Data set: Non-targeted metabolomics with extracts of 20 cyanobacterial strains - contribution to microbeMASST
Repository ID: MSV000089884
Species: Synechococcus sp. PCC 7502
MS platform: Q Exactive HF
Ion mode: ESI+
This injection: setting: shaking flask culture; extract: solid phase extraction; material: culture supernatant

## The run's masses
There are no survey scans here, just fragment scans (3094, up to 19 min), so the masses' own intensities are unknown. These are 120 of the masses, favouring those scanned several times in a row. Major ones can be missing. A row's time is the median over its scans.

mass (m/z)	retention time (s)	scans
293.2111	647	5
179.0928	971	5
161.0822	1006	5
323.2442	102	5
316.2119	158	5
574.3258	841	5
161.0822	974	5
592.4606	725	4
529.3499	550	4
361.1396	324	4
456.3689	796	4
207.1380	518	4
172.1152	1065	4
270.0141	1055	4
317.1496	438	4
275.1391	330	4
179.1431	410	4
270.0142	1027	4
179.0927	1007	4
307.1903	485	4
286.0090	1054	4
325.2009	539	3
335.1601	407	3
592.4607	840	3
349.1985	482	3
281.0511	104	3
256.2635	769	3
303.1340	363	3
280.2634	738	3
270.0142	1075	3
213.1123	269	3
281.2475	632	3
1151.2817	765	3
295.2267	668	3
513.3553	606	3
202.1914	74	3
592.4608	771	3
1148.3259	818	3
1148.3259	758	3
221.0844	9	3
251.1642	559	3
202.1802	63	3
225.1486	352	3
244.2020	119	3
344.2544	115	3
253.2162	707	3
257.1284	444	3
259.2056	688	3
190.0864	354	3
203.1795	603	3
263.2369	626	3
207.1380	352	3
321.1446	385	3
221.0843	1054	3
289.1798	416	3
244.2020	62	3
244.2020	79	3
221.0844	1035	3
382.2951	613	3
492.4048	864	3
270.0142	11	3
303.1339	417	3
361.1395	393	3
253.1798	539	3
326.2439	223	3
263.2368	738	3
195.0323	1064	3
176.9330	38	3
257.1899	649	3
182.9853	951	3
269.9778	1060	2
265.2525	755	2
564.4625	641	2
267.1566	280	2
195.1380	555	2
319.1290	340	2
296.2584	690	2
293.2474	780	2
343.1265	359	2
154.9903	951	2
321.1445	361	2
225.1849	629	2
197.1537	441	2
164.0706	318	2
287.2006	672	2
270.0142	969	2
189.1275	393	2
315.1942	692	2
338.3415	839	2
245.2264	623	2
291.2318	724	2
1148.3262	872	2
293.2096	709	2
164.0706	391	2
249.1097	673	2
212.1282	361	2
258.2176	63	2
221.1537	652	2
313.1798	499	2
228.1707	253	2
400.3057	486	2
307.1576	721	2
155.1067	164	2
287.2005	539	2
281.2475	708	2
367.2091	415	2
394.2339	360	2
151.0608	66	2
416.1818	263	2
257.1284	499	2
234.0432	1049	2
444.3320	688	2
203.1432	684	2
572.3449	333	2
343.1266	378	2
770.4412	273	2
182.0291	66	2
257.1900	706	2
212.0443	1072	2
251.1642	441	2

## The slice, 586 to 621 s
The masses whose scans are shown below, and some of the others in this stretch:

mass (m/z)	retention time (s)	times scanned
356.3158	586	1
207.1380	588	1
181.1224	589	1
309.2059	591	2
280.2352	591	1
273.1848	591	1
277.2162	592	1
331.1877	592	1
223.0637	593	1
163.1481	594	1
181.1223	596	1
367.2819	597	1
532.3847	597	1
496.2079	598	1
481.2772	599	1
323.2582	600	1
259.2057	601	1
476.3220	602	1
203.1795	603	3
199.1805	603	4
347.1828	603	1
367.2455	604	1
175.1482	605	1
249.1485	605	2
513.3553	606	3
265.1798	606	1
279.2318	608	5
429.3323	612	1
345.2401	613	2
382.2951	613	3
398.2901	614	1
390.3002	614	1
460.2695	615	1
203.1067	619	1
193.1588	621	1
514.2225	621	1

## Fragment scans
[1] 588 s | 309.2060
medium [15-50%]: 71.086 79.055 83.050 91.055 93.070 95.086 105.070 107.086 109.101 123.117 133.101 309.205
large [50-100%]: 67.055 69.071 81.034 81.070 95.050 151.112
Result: Fragment formulas: 151.112 C10H15O+, 95.050 C6H7O+, 81.070 C6H9+, 81.034 C5H5O+, 69.071 C5H9+, 67.055 C5H7+. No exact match. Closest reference: FA 18:3;O ([M+H]+ 295.2268), shifted by +13.9793 (+O -H2). So [M+H]+ of C18H28O4. Likely change: CH2 oxidized to a carbonyl. The formula is firmer than the structure.

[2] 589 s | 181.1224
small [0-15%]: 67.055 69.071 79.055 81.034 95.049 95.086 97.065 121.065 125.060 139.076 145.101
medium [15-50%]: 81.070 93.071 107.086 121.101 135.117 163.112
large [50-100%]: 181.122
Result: Assigned product ions: 163.112 C11H15O+, 135.117 C10H15+. Neutral formula C11H16O2 ([M+H]+); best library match Dihydroactinidiolide, SMILES CC1(C)CCCC2(C)OC(=O)C=C12.

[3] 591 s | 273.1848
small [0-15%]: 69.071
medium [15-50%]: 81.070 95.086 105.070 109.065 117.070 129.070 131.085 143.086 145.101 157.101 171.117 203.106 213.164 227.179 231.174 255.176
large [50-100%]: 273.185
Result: The ion is C18H25O2+. Confidence 1.00.

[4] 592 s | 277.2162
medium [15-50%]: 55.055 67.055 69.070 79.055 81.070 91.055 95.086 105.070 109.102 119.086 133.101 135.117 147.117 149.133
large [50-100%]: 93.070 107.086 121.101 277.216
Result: The ion is C18H29O2+. Confidence 1.00.

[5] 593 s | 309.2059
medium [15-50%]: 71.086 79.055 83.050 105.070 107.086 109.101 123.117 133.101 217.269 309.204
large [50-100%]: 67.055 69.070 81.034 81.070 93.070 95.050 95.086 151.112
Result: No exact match. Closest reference: FA 18:3;O ([M+H]+ 295.2268), shifted by +13.9793 (+O -H2). So [M+H]+ of C18H28O4. Most simply CH2 oxidized to a carbonyl, position undetermined.

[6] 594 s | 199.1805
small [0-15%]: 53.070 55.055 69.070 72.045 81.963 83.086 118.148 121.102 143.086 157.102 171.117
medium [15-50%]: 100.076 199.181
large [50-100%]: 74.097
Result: Assigned ions: 100.076 C5H10NO+, 83.086 C6H11+, 74.097 C4H12N+. Ion C11H23N2O+, likely [M+H]+ of C11H22N2O; structure open. Confidence 0.96.
Possible structures for C11H22N2O [M+H]+ (probability):
  0.20 3-cyclohexyl-1,1-diethylurea, CCN(CC)C(=O)NC1CCCCC1
  0.80 something else

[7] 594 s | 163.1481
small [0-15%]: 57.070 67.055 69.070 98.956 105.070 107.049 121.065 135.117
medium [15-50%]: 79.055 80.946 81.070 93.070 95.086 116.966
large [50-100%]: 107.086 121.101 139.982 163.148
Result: The ion is C12H19+. Confidence 0.96.

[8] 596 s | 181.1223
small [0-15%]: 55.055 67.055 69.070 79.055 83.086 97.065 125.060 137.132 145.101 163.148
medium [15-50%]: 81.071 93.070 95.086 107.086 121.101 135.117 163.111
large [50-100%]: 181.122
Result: Losses: H2O (water) to 163.111, CH2O2 (formic acid (or H2O + CO)) to 135.117. Level 2: Dihydroactinidiolide | C11H16O2 | [M+H]+ | CC1(C)CCCC2(C)OC(=O)C=C12

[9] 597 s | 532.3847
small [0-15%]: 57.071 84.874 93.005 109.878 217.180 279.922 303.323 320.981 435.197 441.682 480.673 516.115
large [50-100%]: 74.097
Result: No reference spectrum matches. Tentative formulas, best first: C28H54NO8+, score 0.19. Small ions: 74.097 C4H12N+.

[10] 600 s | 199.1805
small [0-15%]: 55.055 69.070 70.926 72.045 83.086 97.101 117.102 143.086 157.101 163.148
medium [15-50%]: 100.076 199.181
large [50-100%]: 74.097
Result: Ion C11H23N2O+, likely [M+H]+ of C11H22N2O; structure open. Confidence 0.96. Likely class: Organic carbonic acids and derivatives.
Possible structures for C11H22N2O [M+H]+ (probability):
  0.20 3-cyclohexyl-1,1-diethylurea, CCN(CC)C(=O)NC1CCCCC1
  0.80 something else

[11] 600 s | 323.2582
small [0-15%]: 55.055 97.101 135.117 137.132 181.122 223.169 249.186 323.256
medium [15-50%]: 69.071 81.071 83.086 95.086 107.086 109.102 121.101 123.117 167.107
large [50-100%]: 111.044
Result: Fragments: 111.044 C6H7O2+, 95.086 C7H11+, 81.071 C6H9+, 69.071 C5H9+. Ion C20H35O3+, likely [M+H]+ of C20H34O3; structure open. Confidence 0.76.

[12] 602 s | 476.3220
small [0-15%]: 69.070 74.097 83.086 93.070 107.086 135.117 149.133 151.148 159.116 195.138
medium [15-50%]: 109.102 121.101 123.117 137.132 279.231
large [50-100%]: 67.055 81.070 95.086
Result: Fragment formulas: 137.132 C10H17+, 123.117 C9H15+, 109.102 C8H13+, 95.086 C7H11+, 81.070 C6H9+, 67.055 C5H7+. Ion C24H46NO8+, likely [M+NH4]+ of C24H42O8; structure open. Confidence 0.91.

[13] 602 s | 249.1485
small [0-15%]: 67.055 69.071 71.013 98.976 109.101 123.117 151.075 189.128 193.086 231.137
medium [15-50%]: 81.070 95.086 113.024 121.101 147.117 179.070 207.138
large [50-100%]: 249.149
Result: The ion is C15H21O3+. Confidence 1.00.

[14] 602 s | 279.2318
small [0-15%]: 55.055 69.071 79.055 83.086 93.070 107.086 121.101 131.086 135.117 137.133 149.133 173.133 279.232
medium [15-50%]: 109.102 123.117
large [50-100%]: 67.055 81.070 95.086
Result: Assigned product ions: 95.086 C7H11+, 81.070 C6H9+, 67.055 C5H7+. The ion is C18H31O2+. Confidence 1.00.

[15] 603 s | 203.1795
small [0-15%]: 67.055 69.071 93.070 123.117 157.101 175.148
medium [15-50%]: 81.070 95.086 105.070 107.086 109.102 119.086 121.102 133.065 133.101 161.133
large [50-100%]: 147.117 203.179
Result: The ion is C15H23+. Confidence 1.00.

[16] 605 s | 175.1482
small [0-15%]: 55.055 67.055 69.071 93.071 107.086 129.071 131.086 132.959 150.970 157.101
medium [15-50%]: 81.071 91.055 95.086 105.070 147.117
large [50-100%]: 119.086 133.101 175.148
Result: The ion is C13H19+. Confidence 1.00.

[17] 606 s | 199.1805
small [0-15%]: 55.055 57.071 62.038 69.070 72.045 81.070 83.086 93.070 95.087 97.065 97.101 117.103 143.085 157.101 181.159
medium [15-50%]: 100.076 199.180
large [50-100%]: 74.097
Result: Fragments: 100.076 C5H10NO+, 83.086 C6H11+, 74.097 C4H12N+. Ion C11H23N2O+, likely [M+H]+ of C11H22N2O; structure open. Confidence 0.94.
Possible structures for C11H22N2O [M+H]+ (probability):
  0.20 3-cyclohexyl-1,1-diethylurea, CCN(CC)C(=O)NC1CCCCC1
  0.80 something else

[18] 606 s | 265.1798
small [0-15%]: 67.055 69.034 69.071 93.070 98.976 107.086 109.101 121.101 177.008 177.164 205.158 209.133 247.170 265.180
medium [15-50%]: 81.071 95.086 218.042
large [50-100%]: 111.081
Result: Assigned product ions: 121.101 C9H13+, 111.081 C7H11O+, 109.101 C8H13+, 95.086 C7H11+, 81.071 C6H9+, 69.071 C5H9+. The ion is C16H25O3+. Confidence 0.98.

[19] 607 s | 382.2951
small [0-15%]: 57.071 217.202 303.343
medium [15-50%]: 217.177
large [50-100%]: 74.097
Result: The ion is C22H40NO4+. Confidence 0.99.

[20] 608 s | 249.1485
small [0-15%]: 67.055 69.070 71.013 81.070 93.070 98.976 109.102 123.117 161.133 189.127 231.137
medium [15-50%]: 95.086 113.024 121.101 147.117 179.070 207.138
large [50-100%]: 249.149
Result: The ion is C15H21O3+. Confidence 1.00.

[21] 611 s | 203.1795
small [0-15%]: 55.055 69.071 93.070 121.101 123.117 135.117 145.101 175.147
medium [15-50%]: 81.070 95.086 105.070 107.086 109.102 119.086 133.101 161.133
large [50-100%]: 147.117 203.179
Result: The ion is C15H23+. Confidence 1.00.

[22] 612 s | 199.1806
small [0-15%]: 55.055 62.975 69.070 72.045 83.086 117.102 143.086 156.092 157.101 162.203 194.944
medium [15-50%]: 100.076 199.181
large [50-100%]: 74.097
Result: Ion C11H23N2O+, likely [M+H]+ of C11H22N2O; structure open. Confidence 0.96. Likely class: Organic carbonic acids and derivatives.
Possible structures for C11H22N2O [M+H]+ (probability):
  0.20 3-cyclohexyl-1,1-diethylurea, CCN(CC)C(=O)NC1CCCCC1
  0.80 something else

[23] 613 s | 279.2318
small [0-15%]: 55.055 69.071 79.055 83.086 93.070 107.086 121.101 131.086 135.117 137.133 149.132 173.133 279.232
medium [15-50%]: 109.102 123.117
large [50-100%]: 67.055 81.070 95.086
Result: Peaks explained: 95.086 C7H11+, 81.070 C6H9+, 67.055 C5H7+. The ion is C18H31O2+. Confidence 1.00.

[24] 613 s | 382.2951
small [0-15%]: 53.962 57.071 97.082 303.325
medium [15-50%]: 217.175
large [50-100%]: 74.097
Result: The ion is C22H40NO4+. Confidence 0.99.

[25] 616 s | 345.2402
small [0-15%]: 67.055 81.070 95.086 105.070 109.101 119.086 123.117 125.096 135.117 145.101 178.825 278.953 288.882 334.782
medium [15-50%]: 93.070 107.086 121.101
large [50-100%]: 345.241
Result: Assigned product ions: 121.101 C9H13+, 109.101 C8H13+, 107.086 C8H11+, 95.086 C7H11+, 93.070 C7H9+, 81.070 C6H9+. Tentative composition C20H34NaO3+. Confidence 0.72.

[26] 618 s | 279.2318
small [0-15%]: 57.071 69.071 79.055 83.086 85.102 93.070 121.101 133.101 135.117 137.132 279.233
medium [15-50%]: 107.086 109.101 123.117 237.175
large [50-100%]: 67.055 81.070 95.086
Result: The ion is C18H31O2+. Confidence 1.00. Likely class: Fatty Acyls.

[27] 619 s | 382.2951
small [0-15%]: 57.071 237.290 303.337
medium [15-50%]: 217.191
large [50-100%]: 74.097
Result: Peaks explained: 74.097 C4H12N+, 57.071 C4H9+. The ion is C22H40NO4+. Confidence 0.99.

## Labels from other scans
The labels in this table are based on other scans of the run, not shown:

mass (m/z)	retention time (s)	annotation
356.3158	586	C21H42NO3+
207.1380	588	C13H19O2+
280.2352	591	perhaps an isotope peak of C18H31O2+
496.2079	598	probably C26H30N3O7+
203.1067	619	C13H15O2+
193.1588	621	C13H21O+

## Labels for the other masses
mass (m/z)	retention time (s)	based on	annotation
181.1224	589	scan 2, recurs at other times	putatively Dihydroactinidiolide, C11H16O2 [M+H]+ (perhaps background, or a peak's tail)
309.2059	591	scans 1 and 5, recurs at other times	probably C18H28O4 [M+H]+ (perhaps background, or a peak's tail)
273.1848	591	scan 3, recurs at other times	C18H25O2+ (perhaps background, or a peak's tail)
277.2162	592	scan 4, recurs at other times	C18H29O2+ (perhaps background, or a peak's tail)
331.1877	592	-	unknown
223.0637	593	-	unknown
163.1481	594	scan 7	C12H19+
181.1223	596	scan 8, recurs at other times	putatively Dihydroactinidiolide, C11H16O2 [M+H]+ (perhaps background, or a peak's tail)
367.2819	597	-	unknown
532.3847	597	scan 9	unknown
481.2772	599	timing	probably [M+Na]+ of the molecule that gives 476.3220 (C24H42O8)
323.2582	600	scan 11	probably C20H34O3 [M+H]+
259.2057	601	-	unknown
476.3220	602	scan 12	probably C24H42O8 [M+NH4]+
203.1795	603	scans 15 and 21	C15H23+
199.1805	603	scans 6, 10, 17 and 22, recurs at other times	probably C11H22N2O [M+H]+ (perhaps background, or a peak's tail)
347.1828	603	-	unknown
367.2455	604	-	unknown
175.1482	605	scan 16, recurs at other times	C13H19+ (perhaps background, or a peak's tail)
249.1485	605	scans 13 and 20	C15H21O3+
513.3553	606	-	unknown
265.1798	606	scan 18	C16H25O3+
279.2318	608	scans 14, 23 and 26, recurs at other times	C18H31O2+ (perhaps background, or a peak's tail)
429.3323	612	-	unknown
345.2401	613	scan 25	tentatively C20H34NaO3+
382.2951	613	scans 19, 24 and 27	C22H40NO4+
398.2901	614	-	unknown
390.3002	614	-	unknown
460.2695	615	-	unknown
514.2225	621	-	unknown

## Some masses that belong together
- At 602 s, 2 masses probably come from one molecule, C24H42O8: 476.3220 [M+NH4]+ and 481.2772 [M+Na]+.